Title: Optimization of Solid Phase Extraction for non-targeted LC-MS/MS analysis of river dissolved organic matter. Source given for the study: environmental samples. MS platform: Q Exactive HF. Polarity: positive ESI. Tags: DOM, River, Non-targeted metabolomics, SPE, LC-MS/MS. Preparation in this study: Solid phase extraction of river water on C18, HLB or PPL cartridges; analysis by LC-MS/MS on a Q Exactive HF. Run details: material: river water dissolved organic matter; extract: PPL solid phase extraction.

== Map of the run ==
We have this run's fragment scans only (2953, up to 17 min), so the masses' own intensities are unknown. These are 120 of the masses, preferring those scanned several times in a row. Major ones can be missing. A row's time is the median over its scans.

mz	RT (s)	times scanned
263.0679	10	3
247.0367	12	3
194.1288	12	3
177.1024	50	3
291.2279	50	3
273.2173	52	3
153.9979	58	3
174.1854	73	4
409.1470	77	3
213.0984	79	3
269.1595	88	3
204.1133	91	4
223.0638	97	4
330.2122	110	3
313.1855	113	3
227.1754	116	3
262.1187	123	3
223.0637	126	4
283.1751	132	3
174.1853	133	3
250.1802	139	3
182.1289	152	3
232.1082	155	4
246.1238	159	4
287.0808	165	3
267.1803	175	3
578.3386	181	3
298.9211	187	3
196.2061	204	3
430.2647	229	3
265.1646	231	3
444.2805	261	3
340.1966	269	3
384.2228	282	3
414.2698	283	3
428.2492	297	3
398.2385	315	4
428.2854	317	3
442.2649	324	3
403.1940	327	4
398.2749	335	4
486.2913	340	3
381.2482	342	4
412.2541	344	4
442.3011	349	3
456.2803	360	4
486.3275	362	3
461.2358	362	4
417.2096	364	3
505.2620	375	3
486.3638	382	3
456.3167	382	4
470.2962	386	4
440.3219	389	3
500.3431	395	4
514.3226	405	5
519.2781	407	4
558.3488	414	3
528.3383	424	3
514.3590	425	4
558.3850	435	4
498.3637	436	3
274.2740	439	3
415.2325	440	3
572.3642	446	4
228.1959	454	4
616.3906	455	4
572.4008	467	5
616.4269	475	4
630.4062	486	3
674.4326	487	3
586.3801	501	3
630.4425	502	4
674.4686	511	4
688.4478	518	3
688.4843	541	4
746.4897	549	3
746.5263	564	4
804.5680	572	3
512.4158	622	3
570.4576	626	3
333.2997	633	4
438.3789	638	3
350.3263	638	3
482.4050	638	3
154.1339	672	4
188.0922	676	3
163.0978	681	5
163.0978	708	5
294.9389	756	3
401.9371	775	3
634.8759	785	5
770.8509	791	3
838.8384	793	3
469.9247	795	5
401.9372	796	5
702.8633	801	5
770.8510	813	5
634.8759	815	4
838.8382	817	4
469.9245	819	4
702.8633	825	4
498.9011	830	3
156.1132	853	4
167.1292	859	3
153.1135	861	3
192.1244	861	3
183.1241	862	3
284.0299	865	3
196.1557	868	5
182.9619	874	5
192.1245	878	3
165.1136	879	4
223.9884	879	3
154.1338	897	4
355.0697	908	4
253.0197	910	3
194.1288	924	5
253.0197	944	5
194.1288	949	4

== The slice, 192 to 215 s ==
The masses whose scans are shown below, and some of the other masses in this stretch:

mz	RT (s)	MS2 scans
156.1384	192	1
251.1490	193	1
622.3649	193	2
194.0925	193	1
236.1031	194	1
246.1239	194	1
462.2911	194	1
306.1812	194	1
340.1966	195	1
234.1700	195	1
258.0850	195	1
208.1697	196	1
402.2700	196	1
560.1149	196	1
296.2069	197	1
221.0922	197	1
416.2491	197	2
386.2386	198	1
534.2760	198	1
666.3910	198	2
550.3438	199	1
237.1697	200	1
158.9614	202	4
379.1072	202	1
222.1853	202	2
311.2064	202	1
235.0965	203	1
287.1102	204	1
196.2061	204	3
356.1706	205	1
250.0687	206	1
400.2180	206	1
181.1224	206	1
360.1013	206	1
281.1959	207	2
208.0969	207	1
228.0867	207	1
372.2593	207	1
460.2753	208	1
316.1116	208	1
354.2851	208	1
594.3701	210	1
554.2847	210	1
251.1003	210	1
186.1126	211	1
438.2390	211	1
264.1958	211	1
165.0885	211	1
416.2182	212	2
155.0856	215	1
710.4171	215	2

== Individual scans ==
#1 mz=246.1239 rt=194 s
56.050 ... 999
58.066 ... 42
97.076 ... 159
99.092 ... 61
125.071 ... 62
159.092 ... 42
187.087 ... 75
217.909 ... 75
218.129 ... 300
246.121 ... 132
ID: Tentatively Cc1c(N(C)C=O)c(=O)n(-c2ccccc2)n1C (C13H15N3O2, [M+H]+). Confidence 0.63. Likely class: Azoles.
Peak formulas, by exact mass: 56.050 = C3H6N+ (C10H10N2O2 lost); 58.066 = C3H8N+ (C10H8N2O2 lost); 97.076 = C5H9N2+ (C8H7NO2 lost); 99.092 = C5H11N2+ (C8H5NO2 lost); 125.071 = C6H9N2O+ (C7H7NO lost); 159.092 = C10H11N2+ (C3H5NO2 lost); 187.087 = C11H11N2O+ (C2H5NO lost); 218.129 = C12H16N3O+ (CO lost); 246.121 = C13H16N3O2+ precursor
Possible structures for C13H15N3O2 [M+H]+ (probability): Cc1c(N(C)C=O)c(=O)n(-c2ccccc2)n1C: 63%; CN(C)c1c(C=O)n(C)n(-c2ccccc2)c1=O: 3%; something else: 34%

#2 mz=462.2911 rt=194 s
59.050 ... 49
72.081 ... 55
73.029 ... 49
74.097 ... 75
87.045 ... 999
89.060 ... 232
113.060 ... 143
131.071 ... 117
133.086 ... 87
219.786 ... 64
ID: Likely formula C19H40O11 ([M+NH4]+, ion C19H44NO11+). Confidence 0.73.
Peak formulas, by exact mass: 59.050 = C3H7O+; 73.029 = C3H5O2+; 87.045 = C4H7O2+; 89.060 = C4H9O2+; 113.060 = C6H9O2+; 131.071 = C6H11O3+; 133.086 = C6H13O3+
Possible structures for C19H40O11 [M+NH4]+ (probability): OCCOCCOCCOCCOCCOCCOCCOCCOCCOCO: 34%; COC(O)COCCOCCOCCOCCOCCOCCOCCOCCO: 10%; something else: 56%

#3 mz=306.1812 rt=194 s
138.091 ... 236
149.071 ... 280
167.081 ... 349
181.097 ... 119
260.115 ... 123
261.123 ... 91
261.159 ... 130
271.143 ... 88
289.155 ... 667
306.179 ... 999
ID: Mass differences fit NH3 to 289.155, CH3NO to 261.159, C2H7N to 261.123. Candidate ion formulas, none certain: C16H24N3O3+, score 0.93. Top candidate: [M+H]+ of C16H23N3O3. If C16H24N3O3+: assigned ions: 289.155 C16H21N2O3+, 261.123 C14H17N2O3+, 181.097 C9H13N2O2+, 167.081 C8H11N2O2+, 149.071 C8H9N2O+, 138.091 C8H12NO+. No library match.

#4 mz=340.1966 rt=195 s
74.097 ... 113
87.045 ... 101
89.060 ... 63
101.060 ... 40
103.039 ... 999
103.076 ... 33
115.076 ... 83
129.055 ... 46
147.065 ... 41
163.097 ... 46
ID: Composition C14H30NO8+; not identified further. Confidence 0.99.
Peak formulas, by exact mass: 87.045 = C4H7O2+; 89.060 = C4H9O2+; 101.060 = C5H9O2+; 103.039 = C4H7O3+; 115.076 = C6H11O2+; 129.055 = C6H9O3+; 147.065 = C6H11O4+ (C8H19NO4 lost); 163.097 = C7H15O4+ (C7H15NO4 lost)
Possible structures for C14H26O8 [M+NH4]+ (probability): 1,4,7,10,13,16,19-heptaoxacyclohenicosan-2-one, O=C1COCCOCCOCCOCCOCCOCCO1: 13%; C=COCCOCCOCCOCCOCCOCC(=O)O: 5%; CC(C)(C)OC(=O)COCCOCCOCCOCC(=O)O: 3%; something else: 79%

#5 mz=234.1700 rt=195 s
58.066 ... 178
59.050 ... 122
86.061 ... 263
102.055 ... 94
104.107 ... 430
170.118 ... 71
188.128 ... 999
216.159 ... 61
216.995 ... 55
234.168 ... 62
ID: Tentatively N-(3-ethoxypropyl)-2,4-dihydroxy-3,3-dimethylbutanamide, CCOCCCNC(=O)C(O)C(C)(C)CO (C11H23NO4, [M+H]+). Confidence 0.67. Likely class: Organooxygen compounds.
Peak formulas, by exact mass: 58.066 = C3H8N+ (C8H16O4 lost); 59.050 = C3H7O+ (C8H17NO3 lost); 86.061 = C4H8NO+ (C7H16O3 lost); 102.055 = C4H8NO2+ (C7H16O2 lost); 104.107 = C5H14NO+ (C6H10O3 lost); 170.118 = C9H16NO2+; 188.128 = C9H18NO3+ (C2H6O lost); 216.159 = C11H22NO3+ (H2O lost); 234.168 = C11H24NO4+ precursor
Possible structures for C11H23NO4 [M+H]+ (probability): N-(3-ethoxypropyl)-2,4-dihydroxy-3,3-dimethylbutanamide, CCOCCCNC(=O)C(O)C(C)(C)CO: 67%; 2,4-dihydroxy-N-(4-hydroxypentyl)-3,3-dimethylbutanamide, CC(O)CCCNC(=O)C(O)C(C)(C)CO: 5%; something else: 28%

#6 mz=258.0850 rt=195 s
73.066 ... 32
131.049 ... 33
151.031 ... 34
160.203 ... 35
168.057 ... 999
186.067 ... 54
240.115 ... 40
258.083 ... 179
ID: Composition C11H13N3NaO3+; not identified further. Another ion of the same compound would help confirm this. Some main peaks are unassigned, so the spectrum may be mixed.

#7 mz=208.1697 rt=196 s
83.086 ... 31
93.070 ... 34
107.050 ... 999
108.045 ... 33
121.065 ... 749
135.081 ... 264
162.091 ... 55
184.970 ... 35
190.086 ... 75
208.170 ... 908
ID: Composition C13H22NO+; not identified further. Confidence 1.00. Likely class: Benzene and substituted derivatives.
Peak formulas, by exact mass: 107.050 = C7H7O+ (C6H15N lost); 121.065 = C8H9O+ (C5H13N lost); 135.081 = C9H11O+ (C4H11N lost); 208.170 = C13H22NO+ precursor

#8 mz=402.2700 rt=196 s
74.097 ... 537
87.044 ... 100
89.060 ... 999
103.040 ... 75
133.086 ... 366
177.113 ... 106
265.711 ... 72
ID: Composition C17H40NO9+; not identified further. Confidence 0.99. Likely class: Organooxygen compounds.
Peak formulas, by exact mass: 87.044 = C4H7O2+; 89.060 = C4H9O2+; 103.040 = C4H7O3+; 133.086 = C6H13O3+; 177.113 = C8H17O4+

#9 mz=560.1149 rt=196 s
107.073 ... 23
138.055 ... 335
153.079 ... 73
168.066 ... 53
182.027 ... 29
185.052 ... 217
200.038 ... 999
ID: Tentative composition C22H24F2N3O10S+. Confidence 0.75.
Peak formulas, by exact mass: 138.055 = C7H8NO2+

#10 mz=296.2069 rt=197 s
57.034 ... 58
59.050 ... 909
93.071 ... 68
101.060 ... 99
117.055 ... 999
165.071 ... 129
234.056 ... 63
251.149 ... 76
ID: Likely formula C13H26O6 ([M+NH4]+, ion C13H30NO6+). Confidence 0.98.
Peak formulas, by exact mass: 57.034 = C3H5O+; 59.050 = C3H7O+; 93.071 = C7H9+; 101.060 = C5H9O2+; 117.055 = C5H9O3+; 251.149 = C11H23O6+ (C2H7N lost)

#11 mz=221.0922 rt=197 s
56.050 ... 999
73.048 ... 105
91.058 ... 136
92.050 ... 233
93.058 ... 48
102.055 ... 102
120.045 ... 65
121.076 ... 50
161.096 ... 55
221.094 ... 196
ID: Likely formula C11H12N2O3 ([M+H]+, ion C11H13N2O3+). Confidence 0.87.
Peak formulas, by exact mass: 56.050 = C3H6N+ (C8H7NO3 lost); 92.050 = C6H6N+ (C5H7NO3 lost); 102.055 = C4H8NO2+ (C7H5NO lost); 120.045 = C7H6NO+ (C4H7NO2 lost); 121.076 = C7H9N2+ (C4H4O3 lost); 221.094 = C11H13N2O3+ precursor
Possible structures for C11H12N2O3 [M+H]+ (probability): 1-(phenylcarbamoyl)azetidine-2-carboxylic acid, O=C(O)C1CCN1C(=O)Nc1ccccc1: 18%; something else: 82%

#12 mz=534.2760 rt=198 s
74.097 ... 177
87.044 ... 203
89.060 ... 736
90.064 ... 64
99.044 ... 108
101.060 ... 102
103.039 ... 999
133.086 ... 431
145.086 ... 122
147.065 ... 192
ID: Candidate ion formulas, none certain: C21H44NO14+, score 0.67. If C21H44NO14+: peaks explained: 147.065 C6H11O4+, 145.086 C7H13O3+, 133.086 C6H13O3+, 103.039 C4H7O3+, 101.060 C5H9O2+, 99.044 C5H7O2+, 89.060 C4H9O2+, 87.044 C4H7O2+. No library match.

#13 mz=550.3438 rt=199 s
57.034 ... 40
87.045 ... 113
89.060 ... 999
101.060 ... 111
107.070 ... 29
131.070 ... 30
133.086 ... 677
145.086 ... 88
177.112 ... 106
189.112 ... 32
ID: Tentatively OCCOCCOCCOCC(COCCOCCO)(COCCOCCO)COCCOCCO or a related isomer (C23H48O13, [M+NH4]+). Confidence 0.51.
Peak formulas, by exact mass: 87.045 = C4H7O2+; 89.060 = C4H9O2+; 101.060 = C5H9O2+; 133.086 = C6H13O3+; 145.086 = C7H13O3+; 177.112 = C8H17O4+

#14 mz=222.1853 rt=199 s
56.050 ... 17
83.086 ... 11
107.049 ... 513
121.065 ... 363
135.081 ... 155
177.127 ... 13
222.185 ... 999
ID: Composition C14H24NO+; not identified further. Confidence 1.00. Likely class: Benzene and substituted derivatives.
Peak formulas, by exact mass: 107.049 = C7H7O+ (C7H17N lost); 121.065 = C8H9O+ (C6H15N lost); 135.081 = C9H11O+ (C5H13N lost); 222.185 = C14H24NO+ precursor

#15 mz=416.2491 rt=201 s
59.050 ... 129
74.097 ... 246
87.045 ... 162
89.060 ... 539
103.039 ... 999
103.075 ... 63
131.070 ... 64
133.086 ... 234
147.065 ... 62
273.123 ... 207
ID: Composition C17H38NO10+; not identified further. Confidence 0.93.
Peak formulas, by exact mass: 59.050 = C3H7O+; 87.045 = C4H7O2+; 89.060 = C4H9O2+; 103.039 = C4H7O3+; 103.075 = C5H11O2+; 131.070 = C6H11O3+; 133.086 = C6H13O3+; 147.065 = C6H11O4+

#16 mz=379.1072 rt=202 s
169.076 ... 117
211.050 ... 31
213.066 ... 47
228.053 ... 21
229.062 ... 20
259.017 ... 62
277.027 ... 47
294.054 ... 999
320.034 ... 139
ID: Torasemidecarboxylic acid, C16H18N4O5S, [M+H]+, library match (level 2). SMILES CC(C)NC(=O)NS(=O)(=O)c1cnccc1Nc1cccc(C(=O)O)c1.
Peak formulas, by exact mass: 229.062 = C12H9N2O3+ (C4H10N2O2S lost); 259.017 = C12H7N2O3S+ (C4H12N2O2 lost); 294.054 = C12H12N3O4S+ (piece *NS(=O)(=O)c1cnccc1Nc1cccc(C(=O)O)c1); 320.034 = C13H10N3O5S+ (piece *C(=O)NS(=O)(=O)c1cnccc1Nc1cccc(C(=O)O)c1)

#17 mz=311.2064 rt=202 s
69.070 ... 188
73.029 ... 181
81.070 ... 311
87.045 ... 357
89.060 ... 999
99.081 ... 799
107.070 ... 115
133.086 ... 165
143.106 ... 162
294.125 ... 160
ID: Likely formula C14H30O7 ([M+H]+, ion C14H31O7+). Confidence 0.97.
Peak formulas, by exact mass: 69.070 = C5H9+; 73.029 = C3H5O2+; 81.070 = C6H9+; 87.045 = C4H7O2+; 89.060 = C4H9O2+; 99.081 = C6H11O+; 107.070 = C4H11O3+; 133.086 = C6H13O3+ (C8H18O4 lost); 143.106 = C8H15O2+
Possible structures for C14H30O7 [M+H]+ (probability): CCC(CO)(COCCO)COCCOCCOCCO (in silico): 16%; CCC(CO)(CO)COCCOCCOCCOCCO: 7%; something else: 77%

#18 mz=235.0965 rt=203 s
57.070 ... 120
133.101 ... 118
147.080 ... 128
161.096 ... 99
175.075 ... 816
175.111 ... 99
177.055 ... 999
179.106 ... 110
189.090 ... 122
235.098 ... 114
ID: Likely formula C13H14O4 ([M+H]+, ion C13H15O4+). Confidence 0.84.
Peak formulas, by exact mass: 57.070 = C4H9+ (C9H6O4 lost); 133.101 = C10H13+ (C3H2O4 lost); 147.080 = C10H11O+ (C3H4O3 lost); 161.096 = C11H13O+ (C2H2O3 lost); 175.075 = C11H11O2+ (C2H4O2 lost); 177.055 = C10H9O3+ (C3H6O lost); 179.106 = C11H15O2+ (C2O2 lost); 189.090 = C12H13O2+ (CH2O2 lost); 235.098 = C13H15O4+ precursor
Possible structures for C13H14O4 [M+H]+ (probability): 4-hydroxy-6-(4-hydroxy-3-methoxyphenyl)hexa-3,5-dien-2-one, COc1cc(C=CC(O)=CC(C)=O)ccc1O: 8%; 4-hydroxy-6-(3-hydroxy-4-methoxyphenyl)hexa-3,5-dien-2-one, COc1ccc(C=CC(O)=CC(C)=O)cc1O: 5%; Coixinden B, COC1=CC(O)(C(C)=O)c2ccc(OC)cc21: 4%; something else: 83%

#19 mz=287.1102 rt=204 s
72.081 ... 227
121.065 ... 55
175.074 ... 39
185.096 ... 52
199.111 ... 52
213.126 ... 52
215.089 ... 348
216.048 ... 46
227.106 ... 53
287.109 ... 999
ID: Composition C11H20NaO7+; not identified further. Another ion of the same compound would help confirm this.

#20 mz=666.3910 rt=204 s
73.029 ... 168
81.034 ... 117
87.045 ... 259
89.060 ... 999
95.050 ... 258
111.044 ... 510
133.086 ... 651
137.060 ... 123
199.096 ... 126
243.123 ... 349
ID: Tentative composition C28H60NO16+. Another ion of the same compound would help confirm this. Confidence 0.55.
Peak formulas, by exact mass: 73.029 = C3H5O2+; 81.034 = C5H5O+; 87.045 = C4H7O2+; 89.060 = C4H9O2+; 95.050 = C6H7O+; 111.044 = C6H7O2+; 133.086 = C6H13O3+; 137.060 = C8H9O2+; 199.096 = C10H15O4+; 243.123 = C12H19O5+

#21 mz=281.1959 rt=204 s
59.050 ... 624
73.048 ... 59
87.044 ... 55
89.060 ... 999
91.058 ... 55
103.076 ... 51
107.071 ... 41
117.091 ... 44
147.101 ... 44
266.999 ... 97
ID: Likely formula C13H28O6 ([M+H]+, ion C13H29O6+). Confidence 0.91. Likely class: Organooxygen compounds.
Peak formulas, by exact mass: 59.050 = C3H7O+; 87.044 = C4H7O2+; 89.060 = C4H9O2+ (C9H20O4 lost); 103.076 = C5H11O2+ (C8H18O4 lost); 107.071 = C4H11O3+ (C9H18O3 lost); 117.091 = C6H13O2+ (C7H16O4 lost); 147.101 = C7H15O3+ (C6H14O3 lost)
Possible structures for C13H28O6 [M+H]+ (probability): CC(O)COC(C)COC(C)COCCOCCO (in silico): 6%; CC(CO)OCC(C)OCC(C)OCCOCCO (in silico): 6%; OCCCOCCCOCCCOCCOCCO (in silico): 3%; something else: 85%

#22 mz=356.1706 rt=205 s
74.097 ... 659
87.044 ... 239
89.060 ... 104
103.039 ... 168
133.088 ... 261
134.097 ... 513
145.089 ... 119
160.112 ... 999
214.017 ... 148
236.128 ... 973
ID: Likely formula C17H25NO7 ([M+H]+, ion C17H26NO7+). Confidence 0.72. Likely class: Benzene and substituted derivatives.
Peak formulas, by exact mass: 74.097 = C4H12N+; 87.044 = C4H7O2+; 89.060 = C4H9O2+; 103.039 = C4H7O3+; 133.088 = C9H11N+•; 134.097 = C9H12N+; 145.089 = C10H11N+•; 160.112 = C11H14N+ (C6H12O7 lost); 236.128 = C13H18NO3+ (C4H8O4 lost)

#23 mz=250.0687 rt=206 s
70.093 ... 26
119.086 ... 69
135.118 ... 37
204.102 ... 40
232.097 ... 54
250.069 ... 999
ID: Composition C10H13NNaO5+; not identified further. Another ion of the same compound would help confirm this.

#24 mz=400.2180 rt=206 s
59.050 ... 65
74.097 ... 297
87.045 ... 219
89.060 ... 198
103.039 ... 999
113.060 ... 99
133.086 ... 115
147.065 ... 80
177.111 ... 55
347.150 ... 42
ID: Tentative composition C16H34NO10+. Confidence 0.51.
Peak formulas, by exact mass: 59.050 = C3H7O+; 74.097 = C4H12N+; 87.045 = C4H7O2+; 89.060 = C4H9O2+; 103.039 = C4H7O3+; 113.060 = C6H9O2+; 133.086 = C6H13O3+; 147.065 = C6H11O4+

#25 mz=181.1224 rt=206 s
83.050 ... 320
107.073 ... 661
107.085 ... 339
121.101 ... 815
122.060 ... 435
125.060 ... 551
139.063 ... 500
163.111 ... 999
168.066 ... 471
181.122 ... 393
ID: Likely formula C11H16O2 ([M+H]+, ion C11H17O2+). Confidence 0.82.
Peak formulas, by exact mass: 83.050 = C5H7O+ (C6H10O lost); 107.085 = C8H11+ (C3H6O2 lost); 121.101 = C9H13+ (C2H4O2 lost); 125.060 = C7H9O2+ (C4H8 lost); 163.111 = C11H15O+ (H2O lost); 181.122 = C11H17O2+ precursor

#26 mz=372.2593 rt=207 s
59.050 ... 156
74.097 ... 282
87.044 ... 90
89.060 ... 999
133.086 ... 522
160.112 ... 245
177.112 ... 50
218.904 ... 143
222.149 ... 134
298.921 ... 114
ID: Composition C16H38NO8+; not identified further. Confidence 0.97. Likely class: Organooxygen compounds. This scan alone may not settle the call.
Peak formulas, by exact mass: 59.050 = C3H7O+; 87.044 = C4H7O2+; 89.060 = C4H9O2+; 133.086 = C6H13O3+; 160.112 = C11H14N+; 177.112 = C8H17O4+

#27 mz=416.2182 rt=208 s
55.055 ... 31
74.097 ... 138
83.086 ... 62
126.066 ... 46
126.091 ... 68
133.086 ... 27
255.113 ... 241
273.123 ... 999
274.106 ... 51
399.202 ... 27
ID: Candidate ion formulas, none certain: C22H30N3O5+, score 0.77. Top candidate: [M+H]+ of C22H29N3O5. If C22H30N3O5+: peaks explained: 273.123 C15H17N2O3+, 255.113 C15H15N2O2+, 126.091 C7H12NO+, 126.066 C5H8N3O+, 83.086 C6H11+, 74.097 C4H12N+. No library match.

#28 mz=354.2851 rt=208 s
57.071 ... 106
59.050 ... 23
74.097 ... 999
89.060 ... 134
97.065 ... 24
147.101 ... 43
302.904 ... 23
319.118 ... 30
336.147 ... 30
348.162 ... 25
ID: Tentative composition C17H40NO6+. Confidence 0.53.
Peak formulas, by exact mass: 57.071 = C4H9+; 89.060 = C4H9O2+; 147.101 = C7H15O3+

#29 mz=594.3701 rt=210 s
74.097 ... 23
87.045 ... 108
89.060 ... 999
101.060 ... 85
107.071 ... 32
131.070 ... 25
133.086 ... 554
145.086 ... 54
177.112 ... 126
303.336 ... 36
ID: Likely formula C25H52O14 ([M+NH4]+, ion C25H56NO14+). Confidence 0.97. Likely class: Glycerolipids.
Peak formulas, by exact mass: 87.045 = C4H7O2+; 89.060 = C4H9O2+; 101.060 = C5H9O2+; 133.086 = C6H13O3+; 145.086 = C7H13O3+; 177.112 = C8H17O4+
Possible structures for C25H52O14 [M+NH4]+ (probability): OCCOCCOCCOCCOCCOCCOCC(O)COCCOCCOCCOCCOCCO (in silico): 7%; OCCOCCOCCOCCOCCOCCOCCOCCOCCOCCOCCOCC(O)CO (in silico): 5%; COC(O)COCCOCCOCCOCCOCCOCCOCCOCCOCCOCCOCCO: 4%; OCCOCCOCCOCCOCCOCCOCCOCC(O)COCCOCCOCCOCCO (in silico): 3%; something else: 81%

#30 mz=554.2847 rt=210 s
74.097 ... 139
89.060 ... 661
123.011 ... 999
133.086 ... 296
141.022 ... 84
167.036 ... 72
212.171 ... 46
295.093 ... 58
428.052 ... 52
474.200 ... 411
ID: Low-mass fragments fit 133.086 C6H13O3+, 89.060 C4H9O2+, 74.097 C4H12N+. No confident formula. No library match.

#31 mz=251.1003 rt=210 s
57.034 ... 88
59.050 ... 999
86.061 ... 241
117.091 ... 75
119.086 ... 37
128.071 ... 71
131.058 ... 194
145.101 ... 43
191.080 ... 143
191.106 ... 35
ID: Tentative composition C12H15N2O4+. Confidence 0.73.
Peak formulas, by exact mass: 57.034 = C3H5O+ (C9H10N2O3 lost); 59.050 = C3H7O+ (C9H8N2O3 lost); 86.061 = C4H8NO+ (C8H7NO3 lost); 128.071 = C6H10NO2+ (C6H5NO2 lost); 145.101 = C11H13+ (CH2N2O4 lost)

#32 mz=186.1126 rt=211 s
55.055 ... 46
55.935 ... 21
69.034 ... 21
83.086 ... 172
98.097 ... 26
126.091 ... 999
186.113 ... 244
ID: Composition C9H16NO3+; not identified further. Confidence 0.99.
Peak formulas, by exact mass: 55.055 = C4H7+ (C5H9NO3 lost); 83.086 = C6H11+ (C3H5NO3 lost); 126.091 = C7H12NO+ (C2H4O2 lost); 186.113 = C9H16NO3+ precursor

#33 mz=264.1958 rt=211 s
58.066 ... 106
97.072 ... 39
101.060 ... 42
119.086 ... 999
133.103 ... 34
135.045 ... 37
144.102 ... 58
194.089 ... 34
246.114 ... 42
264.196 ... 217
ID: Likely formula C16H25NO2 ([M+H]+, ion C16H26NO2+). Confidence 0.87.
Peak formulas, by exact mass: 58.066 = C3H8N+; 101.060 = C5H9O2+ (C11H17N lost); 119.086 = C9H11+ (C7H15NO2 lost); 144.102 = C7H14NO2+ (C9H12 lost); 264.196 = C16H26NO2+ precursor

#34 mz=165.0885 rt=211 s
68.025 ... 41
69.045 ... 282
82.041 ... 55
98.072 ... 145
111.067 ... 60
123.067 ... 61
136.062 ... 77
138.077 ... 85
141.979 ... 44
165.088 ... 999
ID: Likely formula C6H8N6 ([M+H]+, ion C6H9N6+). Confidence 0.87.
Peak formulas, by exact mass: 69.045 = C3H5N2+ (C3H4N4 lost); 82.041 = C3H4N3+ (C3H5N3 lost); 98.072 = C4H8N3+ (C2HN3 lost); 111.067 = C4H7N4+ (C2H2N2 lost); 123.067 = C5H7N4+ (CH2N2 lost); 136.062 = C5H6N5+ (CH3N lost); 138.077 = C5H8N5+ (HCN lost); 165.088 = C6H9N6+ precursor

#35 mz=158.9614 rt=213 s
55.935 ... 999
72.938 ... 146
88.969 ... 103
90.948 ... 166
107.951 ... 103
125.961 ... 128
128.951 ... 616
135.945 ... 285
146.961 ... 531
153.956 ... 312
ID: Reads as salt cluster ion. Confidence 0.80.

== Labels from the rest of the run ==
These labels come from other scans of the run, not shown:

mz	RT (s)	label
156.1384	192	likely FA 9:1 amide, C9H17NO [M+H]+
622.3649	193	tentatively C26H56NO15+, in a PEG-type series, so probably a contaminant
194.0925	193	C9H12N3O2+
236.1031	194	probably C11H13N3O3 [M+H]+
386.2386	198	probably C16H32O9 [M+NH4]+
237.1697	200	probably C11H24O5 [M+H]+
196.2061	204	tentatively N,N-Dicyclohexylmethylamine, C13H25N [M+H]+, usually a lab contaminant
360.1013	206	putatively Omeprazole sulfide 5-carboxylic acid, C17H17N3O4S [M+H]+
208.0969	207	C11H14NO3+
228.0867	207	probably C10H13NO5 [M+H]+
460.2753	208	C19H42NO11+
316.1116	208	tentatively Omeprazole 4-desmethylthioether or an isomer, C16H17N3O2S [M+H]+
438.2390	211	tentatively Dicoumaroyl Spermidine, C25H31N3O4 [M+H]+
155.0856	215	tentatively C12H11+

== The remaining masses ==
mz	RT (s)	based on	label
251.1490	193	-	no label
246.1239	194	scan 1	tentatively Cc1c(N(C)C=O)c(=O)n(-c2ccccc2)n1C, C13H15N3O2 [M+H]+
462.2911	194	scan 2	probably C19H40O11 [M+NH4]+, in a PEG-type series, so probably a contaminant
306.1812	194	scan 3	no label
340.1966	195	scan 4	C14H30NO8+
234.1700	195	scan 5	tentatively N-(3-ethoxypropyl)-2,4-dihydroxy-3,3-dimethylbutanamide, C11H23NO4 [M+H]+
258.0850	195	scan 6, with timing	probably [M+Na]+ of the molecule that gives 236.1031 (C11H13N3O3)
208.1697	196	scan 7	C13H22NO+
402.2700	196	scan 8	C17H40NO9+
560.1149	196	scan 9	tentatively C22H24F2N3O10S+
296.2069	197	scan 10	probably C13H26O6 [M+NH4]+
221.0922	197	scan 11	probably C11H12N2O3 [M+H]+
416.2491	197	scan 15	C17H38NO10+
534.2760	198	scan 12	no label
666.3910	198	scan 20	tentatively C28H60NO16+, in a PEG-type series, so probably a contaminant
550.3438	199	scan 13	tentatively OCCOCCOCCOCC(COCCOCCO)(COCCOCCO)COCCOCCO or an isomer, C23H48O13 [M+NH4]+, usually a lab contaminant
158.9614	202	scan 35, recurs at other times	probably a salt cluster ion (perhaps background, or a peak's tail)
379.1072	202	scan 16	putatively Torasemidecarboxylic acid, C16H18N4O5S [M+H]+
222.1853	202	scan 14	C14H24NO+
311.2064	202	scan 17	probably C14H30O7 [M+H]+
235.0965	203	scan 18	probably C13H14O4 [M+H]+
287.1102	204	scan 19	probably C11H20NaO7+
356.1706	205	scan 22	probably C17H25NO7 [M+H]+
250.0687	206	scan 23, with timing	probably [M+Na]+ of the molecule that gives 228.0867 (C10H13NO5)
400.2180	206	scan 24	tentatively C16H34NO10+
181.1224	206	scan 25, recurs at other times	probably C11H16O2 [M+H]+ (perhaps background, or a peak's tail)
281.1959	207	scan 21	probably C13H28O6 [M+H]+
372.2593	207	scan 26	probably C16H38NO8+
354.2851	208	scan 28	tentatively C17H40NO6+
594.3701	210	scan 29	probably C25H52O14 [M+NH4]+, in a PEG-type series, so probably a contaminant
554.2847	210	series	probably an ethoxylated polymer, one of a series with steps of C2H4O
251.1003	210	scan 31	tentatively C12H15N2O4+
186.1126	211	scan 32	C9H16NO3+
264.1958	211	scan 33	probably C16H25NO2 [M+H]+
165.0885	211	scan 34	probably C6H8N6 [M+H]+
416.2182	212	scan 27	no label
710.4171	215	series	probably an ethoxylated polymer, one of a series with steps of C2H4O

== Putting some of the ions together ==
- At 194 s, 2 masses probably come from one molecule, C11H13N3O3: 236.1031 [M+H]+ and 258.0850 [M+Na]+.
- At 207 s, 2 masses probably come from one molecule, C10H13NO5: 228.0867 [M+H]+ and 250.0687 [M+Na]+.